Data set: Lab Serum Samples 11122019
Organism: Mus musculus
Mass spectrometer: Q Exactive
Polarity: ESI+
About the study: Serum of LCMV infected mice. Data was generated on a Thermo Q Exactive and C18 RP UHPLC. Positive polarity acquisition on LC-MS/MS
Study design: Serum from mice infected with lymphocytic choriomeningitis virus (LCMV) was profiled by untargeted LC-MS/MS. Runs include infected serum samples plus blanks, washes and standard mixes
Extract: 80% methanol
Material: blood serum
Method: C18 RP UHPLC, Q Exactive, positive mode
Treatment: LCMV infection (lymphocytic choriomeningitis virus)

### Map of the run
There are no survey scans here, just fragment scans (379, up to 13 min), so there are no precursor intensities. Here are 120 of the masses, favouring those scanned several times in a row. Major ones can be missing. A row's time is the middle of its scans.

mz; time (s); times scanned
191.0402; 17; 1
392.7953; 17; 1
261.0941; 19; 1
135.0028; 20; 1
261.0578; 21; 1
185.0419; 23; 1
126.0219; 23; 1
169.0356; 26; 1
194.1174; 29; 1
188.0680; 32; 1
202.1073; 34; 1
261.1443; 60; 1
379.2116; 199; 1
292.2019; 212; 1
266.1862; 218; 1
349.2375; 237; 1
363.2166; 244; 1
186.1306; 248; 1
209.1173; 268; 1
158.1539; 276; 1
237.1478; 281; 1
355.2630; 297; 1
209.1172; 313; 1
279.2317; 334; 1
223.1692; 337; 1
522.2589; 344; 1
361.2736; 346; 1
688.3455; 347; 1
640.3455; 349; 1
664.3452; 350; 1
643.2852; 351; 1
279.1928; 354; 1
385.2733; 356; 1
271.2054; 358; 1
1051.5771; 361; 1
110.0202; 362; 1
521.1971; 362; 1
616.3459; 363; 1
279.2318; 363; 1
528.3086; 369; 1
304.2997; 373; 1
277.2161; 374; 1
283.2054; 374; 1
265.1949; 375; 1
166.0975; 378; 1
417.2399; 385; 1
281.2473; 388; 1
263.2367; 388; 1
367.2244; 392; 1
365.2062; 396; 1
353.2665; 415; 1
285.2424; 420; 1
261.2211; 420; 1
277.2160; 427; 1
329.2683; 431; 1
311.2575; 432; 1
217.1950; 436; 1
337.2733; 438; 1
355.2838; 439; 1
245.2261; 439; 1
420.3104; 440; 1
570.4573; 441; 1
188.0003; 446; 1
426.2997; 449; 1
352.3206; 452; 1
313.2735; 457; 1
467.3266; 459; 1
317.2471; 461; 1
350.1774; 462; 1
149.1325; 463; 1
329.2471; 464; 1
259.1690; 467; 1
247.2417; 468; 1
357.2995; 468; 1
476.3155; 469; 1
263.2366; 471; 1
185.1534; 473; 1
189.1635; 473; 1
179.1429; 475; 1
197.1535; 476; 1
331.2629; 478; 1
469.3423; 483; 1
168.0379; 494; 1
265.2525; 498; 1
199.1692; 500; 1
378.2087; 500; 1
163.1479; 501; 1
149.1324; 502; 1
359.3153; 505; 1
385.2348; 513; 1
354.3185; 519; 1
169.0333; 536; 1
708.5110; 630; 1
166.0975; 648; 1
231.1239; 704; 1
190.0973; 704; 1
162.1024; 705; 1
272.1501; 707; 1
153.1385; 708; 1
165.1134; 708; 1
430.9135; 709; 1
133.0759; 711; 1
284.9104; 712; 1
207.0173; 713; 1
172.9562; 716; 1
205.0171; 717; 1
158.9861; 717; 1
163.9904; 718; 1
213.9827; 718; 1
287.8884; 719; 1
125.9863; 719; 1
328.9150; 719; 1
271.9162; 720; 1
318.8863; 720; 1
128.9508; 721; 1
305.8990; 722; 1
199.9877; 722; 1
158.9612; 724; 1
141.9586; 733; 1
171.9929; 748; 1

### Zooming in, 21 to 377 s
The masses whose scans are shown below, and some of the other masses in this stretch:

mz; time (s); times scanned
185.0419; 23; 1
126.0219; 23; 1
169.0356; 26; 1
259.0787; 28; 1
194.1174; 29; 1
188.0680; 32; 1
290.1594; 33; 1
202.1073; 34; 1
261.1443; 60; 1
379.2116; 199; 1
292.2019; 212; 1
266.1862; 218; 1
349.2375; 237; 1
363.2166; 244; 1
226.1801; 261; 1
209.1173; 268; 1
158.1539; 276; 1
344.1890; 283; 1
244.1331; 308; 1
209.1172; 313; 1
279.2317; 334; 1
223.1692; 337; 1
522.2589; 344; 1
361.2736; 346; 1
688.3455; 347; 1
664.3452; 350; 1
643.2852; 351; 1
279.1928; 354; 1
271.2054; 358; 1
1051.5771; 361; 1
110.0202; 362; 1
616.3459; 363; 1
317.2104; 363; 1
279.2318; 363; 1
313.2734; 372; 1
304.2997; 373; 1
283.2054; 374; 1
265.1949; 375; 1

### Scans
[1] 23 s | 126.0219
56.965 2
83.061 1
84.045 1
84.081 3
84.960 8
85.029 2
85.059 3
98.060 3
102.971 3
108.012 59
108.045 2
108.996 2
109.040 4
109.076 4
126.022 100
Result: Best structure, with high confidence: Taurine, NCCS(=O)(=O)O (C2H7NO3S, [M+H]+).
Candidates for C2H7NO3S [M+H]+, with the chance of each:
- Taurine, NCCS(=O)(=O)O, p=0.94
- none of these, p=0.06
Assigned peaks:
- 126.022: precursor
- 108.012: C2H6NO2S+ (H2O lost)

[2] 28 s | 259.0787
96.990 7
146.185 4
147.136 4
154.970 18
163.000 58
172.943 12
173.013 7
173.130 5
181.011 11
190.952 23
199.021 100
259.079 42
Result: Ion C9H16NaO7+, likely [M+Na]+ of C9H16O7; structure open. Class: Organooxygen compounds.
Candidates for C9H16O7 [M+Na]+, with the chance of each:
- 3,4,5-trihydroxy-6-propan-2-yloxyoxane-2-carboxylic acid, CC(C)OC1OC(C(=O)O)C(O)C(O)C1O (in silico), p=0.05
- 3,4,6-trihydroxy-5-propan-2-yloxyoxane-2-carboxylic acid, CC(C)OC1C(O)OC(C(=O)O)C(O)C1O, p=0.05
- none of these, p=0.90
Assigned peaks:
- 259.079: precursor
- 199.021: C6H8NaO6+ (C3H8O lost)
- 96.990: C2H2NaO3+ (C7H14O4 lost)

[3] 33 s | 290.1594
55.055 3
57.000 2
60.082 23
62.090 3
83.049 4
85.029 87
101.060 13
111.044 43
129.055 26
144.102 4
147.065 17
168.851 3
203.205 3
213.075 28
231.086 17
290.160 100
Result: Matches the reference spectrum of CAR 6:1;O2: C13H23NO6, ion [M+H]+. (acylcarnitine).
Assigned peaks:
- 290.160: precursor
- 231.086: C10H15O6+ (C3H9N lost)
- 213.075: C10H13O5+
- 144.102: C7H14NO2+ (C6H10O4 lost)
- 129.055: C6H9O3+ (C7H15NO3 lost)
- 111.044: C6H7O2+ (C7H17NO4 lost)
- 101.060: C5H9O2+ (C8H15NO4 lost)
- 85.029: C4H5O2+
- 83.049: C5H7O+
- 60.082: C3H10N+
- 55.055: C4H7+

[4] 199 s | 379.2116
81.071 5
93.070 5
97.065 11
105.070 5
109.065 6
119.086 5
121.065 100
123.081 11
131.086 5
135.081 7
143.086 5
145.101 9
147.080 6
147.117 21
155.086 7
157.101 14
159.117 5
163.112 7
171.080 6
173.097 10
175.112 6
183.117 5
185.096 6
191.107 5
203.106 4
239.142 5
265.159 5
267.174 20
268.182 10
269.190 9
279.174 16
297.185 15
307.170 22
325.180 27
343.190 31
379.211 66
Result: Ion C21H31O6+, likely [M+H]+ of C21H30O6; structure open. Class: Steroids and steroid derivatives.
Candidates for C21H30O6 [M+H]+, with the chance of each:
- CC12CCC(=O)C=C1CCC1C2C(O)CC2(C)C1CCC2(O)C(=O)C(O)O, p=0.15
- 18-hydroxycortisol, CC12CCC(=O)C=C1CCC1C2C(O)CC2(CO)C1CCC2(O)C(=O)CO, p=0.08
- CC12CCC(=O)C=C1CC(O)C1C2C(O)CC2(C)C1CCC2(O)C(=O)CO, p=0.05
- CC12CCC(=O)C=C1CCC1C2C(O)CC23COC(O)(CO)C2(O)CCC13, p=0.05
- CC12CCC(=O)C=C1CCC1C2C(O)CC2(C)C(O)(C(=O)CO)CCC12O, p=0.04
- none of these, p=0.63
Assigned peaks:
- 379.211: precursor
- 325.180: C21H25O3+ (3 H2O lost)
- 307.170: C21H23O2+
- 297.185: C20H25O2+
- 279.174: C20H23O+
- 268.182: C19H24O+•
- 267.174: C19H23O+
- 265.159: C19H21O+
- 203.106: C13H15O2+ (C8H16O4 lost)
- 191.107: C12H15O2+ (C9H16O4 lost)
- 185.096: C13H13O+ (C8H18O5 lost)
- 183.117: C14H15+ (C7H16O6 lost)
- 175.112: C12H15O+
- 173.097: C12H13O+
- 163.112: C11H15O+
- 159.117: C12H15+
- 157.101: C12H13+
- 155.086: C12H11+
- 147.117: C11H15+
- 147.080: C10H11O+
- 145.101: C11H13+
- 143.086: C11H11+
- 135.081: C9H11O+
- 131.086: C10H11+
- 123.081: C8H11O+
- 121.065: C8H9O+
- 119.086: C9H11+
- 109.065: C7H9O+
- 105.070: C8H9+
- 97.065: C6H9O+
- 93.070: C7H9+
- 81.071: C6H9+

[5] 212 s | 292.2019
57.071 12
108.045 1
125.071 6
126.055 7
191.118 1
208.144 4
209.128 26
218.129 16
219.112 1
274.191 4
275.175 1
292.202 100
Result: Ion C16H26N3O2+, likely [M+H]+ of C16H25N3O2; structure open.
Assigned peaks:
- 292.202: precursor
- 274.191: C16H24N3O+ (H2O lost)
- 218.129: C12H16N3O+ (C4H10O lost)
- 209.128: C11H17N2O2+ (C5H9N lost)
- 208.144: C11H18N3O+ (C5H8O lost)
- 191.118: C11H15N2O+ (C5H11NO lost)
- 126.055: C6H8NO2+ (C10H18N2 lost)
- 125.071: C6H9N2O+ (C10H17NO lost)
- 57.071: C4H9+

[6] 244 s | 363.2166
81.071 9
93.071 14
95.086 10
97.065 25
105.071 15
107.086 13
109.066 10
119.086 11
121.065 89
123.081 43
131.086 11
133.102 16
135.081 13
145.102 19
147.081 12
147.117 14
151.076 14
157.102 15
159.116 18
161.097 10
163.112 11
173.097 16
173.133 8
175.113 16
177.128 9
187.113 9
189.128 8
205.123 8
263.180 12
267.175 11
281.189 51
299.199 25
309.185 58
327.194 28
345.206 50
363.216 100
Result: Ion C21H31O5+, likely [M+H]+ of C21H30O5; structure open. Class: Steroids and steroid derivatives.
Candidates for C21H30O5 [M+H]+, with the chance of each:
- Hydrocortisone, CC12CCC(=O)C=C1CCC1C2C(O)CC2(C)C1CCC2(O)C(=O)CO, p=0.13
- 6-Hydroxycorticosterone, CC12CCC(=O)C=C1C(O)CC1C2C(O)CC2(C)C(C(=O)CO)CCC12, p=0.07
- CC12CCC(=O)C=C1CCC1C2C(O)CC2(C=O)C(C(O)CO)CCC12, p=0.06
- CC12CCC(=O)C=C1CCC1C2C(O)CC2(C)C(C(=O)C(O)O)CCC12, p=0.05
- none of these, p=0.69
Assigned peaks:
- 363.216: precursor
- 345.206: C21H29O4+ (H2O lost)
- 267.175: C19H23O+
- 263.180: C20H23+
- 205.123: C13H17O2+ (C8H14O3 lost)
- 189.128: C13H17O+ (C8H14O4 lost)
- 187.113: C13H15O+ (C8H16O4 lost)
- 177.128: C12H17O+ (C9H14O4 lost)
- 175.113: C12H15O+ (C9H16O4 lost)
- 173.133: C13H17+ (C8H14O5 lost)
- 173.097: C12H13O+ (C9H18O4 lost)
- 163.112: C11H15O+
- 161.097: C11H13O+
- 159.116: C12H15+
- 157.102: C12H13+
- 151.076: C9H11O2+
- 147.117: C11H15+
- 147.081: C10H11O+
- 145.102: C11H13+
- 135.081: C9H11O+
- 133.102: C10H13+
- 131.086: C10H11+
- 123.081: C8H11O+
- 121.065: C8H9O+
- 119.086: C9H11+
- 109.066: C7H9O+
- 107.086: C8H11+
- 105.071: C8H9+
- 97.065: C6H9O+
- 95.086: C7H11+
- 93.071: C7H9+
- 81.071: C6H9+

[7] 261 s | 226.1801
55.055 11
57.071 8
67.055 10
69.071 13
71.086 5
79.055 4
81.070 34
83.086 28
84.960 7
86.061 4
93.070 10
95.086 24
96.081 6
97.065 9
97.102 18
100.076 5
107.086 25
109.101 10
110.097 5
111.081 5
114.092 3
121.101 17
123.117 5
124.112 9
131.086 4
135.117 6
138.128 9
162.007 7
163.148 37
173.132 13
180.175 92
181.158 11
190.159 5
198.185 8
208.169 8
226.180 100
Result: Ion formula C13H24NO2+; adduct and structure open.
Candidates, with the chance of each:
- 13-amino-13-oxotridecanoic acid, NC(=O)CCCCCCCCCCCC(=O)O as [M+H-H2O]+ (in silico), p=0.09
- azacyclotetradecane-2,14-dione, O=C1CCCCCCCCCCCC(=O)N1 as [M+H]+, p=0.03
- 12-(methylamino)-12-oxododecanoic acid, CNC(=O)CCCCCCCCCCC(=O)O as [M+H-H2O]+, p=0.03
- none of these, p=0.85
Assigned peaks:
- 226.180: precursor
- 208.169: C13H22NO+ (H2O lost)
- 198.185: C12H24NO+ (CO lost)
- 190.159: C13H20N+ (2 H2O lost)
- 181.158: C12H21O+ (CH3NO lost)
- 180.175: C12H22N+ (CH2O2 lost)
- 173.132: C13H17+ (2 H2O + NH3 lost)
- 163.148: C12H19+ (CH5NO2 lost)
- 138.128: C9H16N+ (C4H8O2 lost)
- 135.117: C10H15+ (C3H9NO2 lost)
- 131.086: C10H11+
- 124.112: C8H14N+ (C5H10O2 lost)
- 123.117: C9H15+ (C4H9NO2 lost)
- 121.101: C9H13+ (C4H11NO2 lost)
- 111.081: C7H11O+ (C6H13NO lost)
- 110.097: C7H12N+ (C6H12O2 lost)
- 109.101: C8H13+ (C5H11NO2 lost)
- 107.086: C8H11+ (C5H13NO2 lost)
- 100.076: C5H10NO+ (C8H14O lost)
- 97.102: C7H13+ (C6H11NO2 lost)
- 97.065: C6H9O+ (C7H15NO lost)
- 96.081: C6H10N+ (C7H14O2 lost)
- 95.086: C7H11+ (C6H13NO2 lost)
- 93.070: C7H9+ (C6H15NO2 lost)
- 86.061: C4H8NO+ (C9H16O lost)
- 83.086: C6H11+ (C7H13NO2 lost)
- 81.070: C6H9+ (C7H15NO2 lost)
- 79.055: C6H7+ (C7H17NO2 lost)
- 71.086: C5H11+ (C8H13NO2 lost)
- 69.071: C5H9+ (C8H15NO2 lost)
- 67.055: C5H7+ (C8H17NO2 lost)
- 57.071: C4H9+ (C9H15NO2 lost)
- 55.055: C4H7+ (C9H17NO2 lost)

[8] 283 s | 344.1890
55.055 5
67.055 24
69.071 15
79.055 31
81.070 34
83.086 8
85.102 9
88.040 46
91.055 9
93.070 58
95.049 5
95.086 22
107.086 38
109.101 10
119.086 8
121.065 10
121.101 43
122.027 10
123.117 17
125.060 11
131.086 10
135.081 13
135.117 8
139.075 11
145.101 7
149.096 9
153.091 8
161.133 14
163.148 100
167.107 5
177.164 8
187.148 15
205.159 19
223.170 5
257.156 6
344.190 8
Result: Ion formula probably C17H30NO4S+.
Assigned peaks:
- 344.190: precursor
- 223.170: C14H23O2+ (C3H7NO2S lost)
- 205.159: C14H21O+ (C3H9NO3S lost)
- 187.148: C14H19+
- 177.164: C13H21+ (C4H9NO4S lost)
- 167.107: C10H15O2+ (C7H15NO2S lost)
- 163.148: C12H19+ (C5H11NO4S lost)
- 161.133: C12H17+ (C5H13NO4S lost)
- 153.091: C9H13O2+ (C8H17NO2S lost)
- 149.096: C10H13O+ (C7H17NO3S lost)
- 145.101: C11H13+
- 139.075: C8H11O2+
- 135.117: C10H15+
- 135.081: C9H11O+
- 131.086: C10H11+
- 125.060: C7H9O2+
- 123.117: C9H15+
- 122.027: C3H8NO2S+
- 121.101: C9H13+
- 121.065: C8H9O+
- 119.086: C9H11+
- 109.101: C8H13+
- 107.086: C8H11+
- 95.086: C7H11+
- 95.049: C6H7O+
- 93.070: C7H9+
- 91.055: C7H7+
- 88.040: C3H6NO2+
- 85.102: C6H13+
- 83.086: C6H11+
- 81.070: C6H9+
- 79.055: C6H7+
- 69.071: C5H9+
- 67.055: C5H7+
- 55.055: C4H7+

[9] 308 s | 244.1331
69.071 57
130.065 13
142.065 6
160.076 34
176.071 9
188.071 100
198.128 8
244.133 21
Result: Ion C15H18NO2+, likely [M+H]+ of C15H17NO2; structure open. Class: Indoles and derivatives.
Candidates for C15H17NO2 [M+H]+, with the chance of each:
- Monaprenylindole A, CC(C)=CCc1ccc2c(CC(=O)O)c[nH]c2c1, p=0.10
- CC(C)=CCOC(=O)Cc1c[nH]c2ccccc12 (in silico), p=0.06
- none of these, p=0.84
Assigned peaks:
- 244.133: precursor
- 198.128: C14H16N+ (CH2O2 lost)
- 188.071: C11H10NO2+ (C4H8 lost)
- 176.071: C10H10NO2+ (C5H8 lost)
- 160.076: C10H10NO+ (C5H8O lost)
- 142.065: C10H8N+ (C5H10O2 lost)
- 130.065: C9H8N+ (C6H10O2 lost)
- 69.071: C5H9+ (C10H9NO2 lost)

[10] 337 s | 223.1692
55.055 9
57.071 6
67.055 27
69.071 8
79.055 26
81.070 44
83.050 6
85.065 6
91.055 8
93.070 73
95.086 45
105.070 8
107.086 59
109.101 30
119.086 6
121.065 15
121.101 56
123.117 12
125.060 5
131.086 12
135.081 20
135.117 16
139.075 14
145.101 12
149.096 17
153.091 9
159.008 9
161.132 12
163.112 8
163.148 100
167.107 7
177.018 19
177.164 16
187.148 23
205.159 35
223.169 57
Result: Ion formula C14H23O2+; adduct and structure open.
Assigned peaks:
- 223.169: precursor
- 205.159: C14H21O+ (H2O lost)
- 187.148: C14H19+ (2 H2O lost)
- 177.164: C13H21+ (CH2O2 lost)
- 167.107: C10H15O2+ (C4H8 lost)
- 163.148: C12H19+ (C2H4O2 lost)
- 163.112: C11H15O+ (C3H8O lost)
- 161.132: C12H17+ (C2H6O2 lost)
- 153.091: C9H13O2+ (C5H10 lost)
- 149.096: C10H13O+ (C4H10O lost)
- 145.101: C11H13+
- 139.075: C8H11O2+ (C6H12 lost)
- 135.117: C10H15+ (C4H8O2 lost)
- 135.081: C9H11O+ (C5H12O lost)
- 125.060: C7H9O2+ (C7H14 lost)
- 123.117: C9H15+ (C5H8O2 lost)
- 121.101: C9H13+ (C5H10O2 lost)
- 121.065: C8H9O+ (C6H14O lost)
- 119.086: C9H11+ (C5H12O2 lost)
- 109.101: C8H13+ (C6H10O2 lost)
- 107.086: C8H11+ (C6H12O2 lost)
- 105.070: C8H9+ (C6H14O2 lost)
- 95.086: C7H11+ (C7H12O2 lost)
- 93.070: C7H9+ (C7H14O2 lost)
- 91.055: C7H7+ (C7H16O2 lost)
- 85.065: C5H9O+ (C9H14O lost)
- 83.050: C5H7O+ (C9H16O lost)
- 81.070: C6H9+ (C8H14O2 lost)
- 79.055: C6H7+ (C8H16O2 lost)
- 69.071: C5H9+ (C9H14O2 lost)
- 67.055: C5H7+ (C9H16O2 lost)
- 57.071: C4H9+ (C10H14O2 lost)
- 55.055: C4H7+ (C10H16O2 lost)

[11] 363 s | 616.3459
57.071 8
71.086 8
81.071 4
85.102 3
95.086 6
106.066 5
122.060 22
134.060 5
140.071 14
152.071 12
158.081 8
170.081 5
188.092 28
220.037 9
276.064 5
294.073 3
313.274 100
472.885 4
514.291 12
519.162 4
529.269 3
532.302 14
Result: Ion C27H55NO12P+, likely [M+H]+ of C27H54NO12P; structure open. Class: Glycerophospholipids.
Candidates for C27H54NO12P [M+H]+, with the chance of each:
- CCCCCCCCCCCCCCCC(=O)OCC(O)COP(=O)(O)OCCNCC1(O)OCC(O)C(O)C1O, p=0.24
- CCCCCCCCCCCCCCCC(=O)OC(CO)COP(=O)(O)OCCNCC1(O)OCC(O)C(O)C1O, p=0.09
- none of these, p=0.67
Assigned peaks:
- 313.274: C19H37O3+
- 276.064: C10H15NO6P+
- 220.037: C7H11NO5P+
- 188.092: C8H14NO4+
- 170.081: C8H12NO3+
- 158.081: C7H12NO3+
- 152.071: C8H10NO2+
- 140.071: C7H10NO2+
- 134.060: C8H8NO+
- 122.060: C7H8NO+
- 106.066: C7H8N+
- 95.086: C7H11+
- 71.086: C5H11+
- 57.071: C4H9+

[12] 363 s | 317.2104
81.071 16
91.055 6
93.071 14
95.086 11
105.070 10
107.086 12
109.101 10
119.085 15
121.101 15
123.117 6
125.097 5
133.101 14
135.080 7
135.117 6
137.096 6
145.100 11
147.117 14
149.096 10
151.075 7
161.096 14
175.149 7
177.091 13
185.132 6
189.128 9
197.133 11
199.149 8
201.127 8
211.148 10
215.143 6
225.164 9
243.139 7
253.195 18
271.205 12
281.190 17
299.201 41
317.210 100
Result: Level 3: C20H28O3 | [M+H]+ | 3,8,12,16-tetramethyl-7,18-dioxatricyclo[13.3.0.06,8]octadeca-2,11,15-trien-17-one or isomer | CC1=CCCC2(C)OC2CCC(C)=CC2OC(=O)C(C)=C2CC1. (Phenylpropanoids and polyketides > Macrolides and analogues).
Assigned peaks:
- 317.210: precursor
- 299.201: C20H27O2+ (H2O lost)
- 281.190: C20H25O+ (2 H2O lost)
- 253.195: C19H25+ (CH2O2 + H2O lost)
- 201.127: C14H17O+ (C6H12O2 lost)
- 197.133: C15H17+ (C5H12O3 lost)
- 189.128: C13H17O+ (C7H12O2 lost)
- 185.132: C14H17+ (C6H12O3 lost)
- 177.091: C11H13O2+ (C9H16O lost)
- 161.096: C11H13O+ (C9H16O2 lost)
- 149.096: C10H13O+ (C10H16O2 lost)
- 147.117: C11H15+ (C9H14O3 lost)
- 135.117: C10H15+ (C10H14O3 lost)
- 135.080: C9H11O+ (C11H18O2 lost)
- 133.101: C10H13+ (C10H16O3 lost)
- 121.101: C9H13+ (C11H16O3 lost)
- 119.085: C9H11+ (C11H18O3 lost)
- 109.101: C8H13+
- 107.086: C8H11+
- 105.070: C8H9+
- 95.086: C7H11+
- 93.071: C7H9+
- 81.071: C6H9+

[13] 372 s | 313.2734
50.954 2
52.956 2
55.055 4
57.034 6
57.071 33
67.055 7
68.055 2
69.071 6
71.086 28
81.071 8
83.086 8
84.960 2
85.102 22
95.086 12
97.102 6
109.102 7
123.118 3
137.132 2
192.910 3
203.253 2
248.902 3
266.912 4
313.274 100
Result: Lipid MG 16:0 (C19H38O4, [M+H-H2O]+); chains and positions are not fixed.
Assigned peaks:
- 313.274: precursor
- 123.118: C9H15+ (C10H22O3 lost)
- 109.102: C8H13+
- 97.102: C7H13+
- 95.086: C7H11+
- 85.102: C6H13+
- 83.086: C6H11+
- 81.071: C6H9+
- 71.086: C5H11+
- 69.071: C5H9+
- 67.055: C5H7+
- 57.071: C4H9+
- 57.034: C3H5O+
- 55.055: C4H7+

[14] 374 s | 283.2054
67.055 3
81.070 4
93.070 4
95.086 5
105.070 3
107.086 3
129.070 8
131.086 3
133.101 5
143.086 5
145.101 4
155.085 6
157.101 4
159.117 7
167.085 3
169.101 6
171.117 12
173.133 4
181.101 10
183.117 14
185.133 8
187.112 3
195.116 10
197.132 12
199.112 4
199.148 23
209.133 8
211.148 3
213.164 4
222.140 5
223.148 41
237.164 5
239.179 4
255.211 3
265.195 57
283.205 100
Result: Ion formula C20H27O+; adduct and structure open.
Assigned peaks:
- 283.205: precursor
- 265.195: C20H25+ (H2O lost)
- 255.211: C19H27+ (CO lost)
- 239.179: C18H23+ (C2H4O lost)
- 237.164: C18H21+ (C2H6O lost)
- 223.148: C17H19+ (C3H8O lost)
- 213.164: C16H21+ (C4H6O lost)
- 209.133: C16H17+ (C4H10O lost)
- 199.148: C15H19+ (C5H8O lost)
- 199.112: C14H15O+ (C6H12 lost)
- 197.132: C15H17+ (C5H10O lost)
- 195.116: C15H15+ (C5H12O lost)
- 187.112: C13H15O+ (C7H12 lost)
- 185.133: C14H17+ (C6H10O lost)
- 183.117: C14H15+ (C6H12O lost)
- 181.101: C14H13+ (C6H14O lost)
- 173.133: C13H17+ (C7H10O lost)
- 171.117: C13H15+ (C7H12O lost)
- 169.101: C13H13+ (C7H14O lost)
- 167.085: C13H11+ (C7H16O lost)
- 159.117: C12H15+ (C8H12O lost)
- 157.101: C12H13+ (C8H14O lost)
- 155.085: C12H11+ (C8H16O lost)
- 145.101: C11H13+ (C9H14O lost)
- 143.086: C11H11+ (C9H16O lost)
- 133.101: C10H13+ (C10H14O lost)
- 131.086: C10H11+ (C10H16O lost)
- 129.070: C10H9+ (C10H18O lost)
- 107.086: C8H11+ (C12H16O lost)
- 105.070: C8H9+ (C12H18O lost)
- 95.086: C7H11+ (C13H16O lost)
- 93.070: C7H9+ (C13H18O lost)
- 81.070: C6H9+
- 67.055: C5H7+

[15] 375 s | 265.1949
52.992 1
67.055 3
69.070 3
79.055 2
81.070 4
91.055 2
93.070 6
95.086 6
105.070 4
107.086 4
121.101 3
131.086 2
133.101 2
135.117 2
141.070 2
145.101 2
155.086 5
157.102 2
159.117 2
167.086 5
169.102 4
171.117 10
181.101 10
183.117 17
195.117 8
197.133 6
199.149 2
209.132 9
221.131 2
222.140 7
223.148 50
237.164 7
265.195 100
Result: Ion formula C20H25+; adduct and structure open.
Assigned peaks:
- 265.195: precursor
- 237.164: C18H21+ (C2H4 lost)
- 223.148: C17H19+ (C3H6 lost)
- 222.140: C17H18+•
- 209.132: C16H17+ (C4H8 lost)
- 197.133: C15H17+ (C5H8 lost)
- 195.117: C15H15+ (C5H10 lost)
- 183.117: C14H15+ (C6H10 lost)
- 181.101: C14H13+ (C6H12 lost)
- 171.117: C13H15+ (C7H10 lost)
- 169.102: C13H13+ (C7H12 lost)
- 167.086: C13H11+ (C7H14 lost)
- 157.102: C12H13+ (C8H12 lost)
- 155.086: C12H11+ (C8H14 lost)
- 145.101: C11H13+ (C9H12 lost)
- 141.070: C11H9+ (C9H16 lost)
- 135.117: C10H15+ (C10H10 lost)
- 133.101: C10H13+ (C10H12 lost)
- 121.101: C9H13+ (C11H12 lost)
- 107.086: C8H11+ (C12H14 lost)
- 105.070: C8H9+ (C12H16 lost)
- 95.086: C7H11+ (C13H14 lost)
- 93.070: C7H9+ (C13H16 lost)
- 81.070: C6H9+ (C14H16 lost)
- 69.070: C5H9+ (C15H16 lost)
- 67.055: C5H7+ (C15H18 lost)

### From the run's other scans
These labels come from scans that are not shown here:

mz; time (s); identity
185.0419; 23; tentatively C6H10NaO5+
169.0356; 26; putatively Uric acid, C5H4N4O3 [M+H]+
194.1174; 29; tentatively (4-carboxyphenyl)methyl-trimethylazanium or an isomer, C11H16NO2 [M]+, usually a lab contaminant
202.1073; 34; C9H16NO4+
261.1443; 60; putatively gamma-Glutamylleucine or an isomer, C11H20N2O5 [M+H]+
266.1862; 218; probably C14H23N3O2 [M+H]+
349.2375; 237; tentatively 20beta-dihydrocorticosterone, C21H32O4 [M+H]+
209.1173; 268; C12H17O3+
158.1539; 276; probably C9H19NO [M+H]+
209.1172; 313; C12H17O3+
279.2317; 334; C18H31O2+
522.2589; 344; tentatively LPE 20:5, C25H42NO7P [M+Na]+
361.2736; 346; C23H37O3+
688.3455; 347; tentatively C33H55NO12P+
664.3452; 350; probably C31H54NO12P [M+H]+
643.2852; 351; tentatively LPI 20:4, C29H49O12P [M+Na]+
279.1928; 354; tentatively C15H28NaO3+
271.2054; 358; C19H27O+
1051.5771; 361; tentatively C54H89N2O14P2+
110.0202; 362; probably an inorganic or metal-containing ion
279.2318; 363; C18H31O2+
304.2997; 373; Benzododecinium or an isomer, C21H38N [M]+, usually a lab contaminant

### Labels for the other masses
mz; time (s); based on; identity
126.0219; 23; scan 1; Taurine, C2H7NO3S [M+H]+
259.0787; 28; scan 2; probably C9H16O7 [M+Na]+
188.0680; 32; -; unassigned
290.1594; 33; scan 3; putatively CAR 6:1;O2, C13H23NO6 [M+H]+
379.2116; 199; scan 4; probably C21H30O6 [M+H]+
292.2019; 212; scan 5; probably C16H25N3O2 [M+H]+
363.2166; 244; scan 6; probably C21H30O5 [M+H]+
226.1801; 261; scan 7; C13H24NO2+
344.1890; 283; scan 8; tentatively C17H30NO4S+
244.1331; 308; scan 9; probably C15H17NO2 [M+H]+
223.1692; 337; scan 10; C14H23O2+
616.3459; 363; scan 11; probably C27H54NO12P [M+H]+
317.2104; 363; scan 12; tentatively 3,8,12,16-tetramethyl-7,18-dioxatricyclo[13.3.0.06,8]octadeca-2,11,15-trien-17-one or an isomer, C20H28O3 [M+H]+
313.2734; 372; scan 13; MG 16:0, C19H38O4 [M+H-H2O]+
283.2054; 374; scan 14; C20H27O+
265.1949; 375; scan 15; C20H25+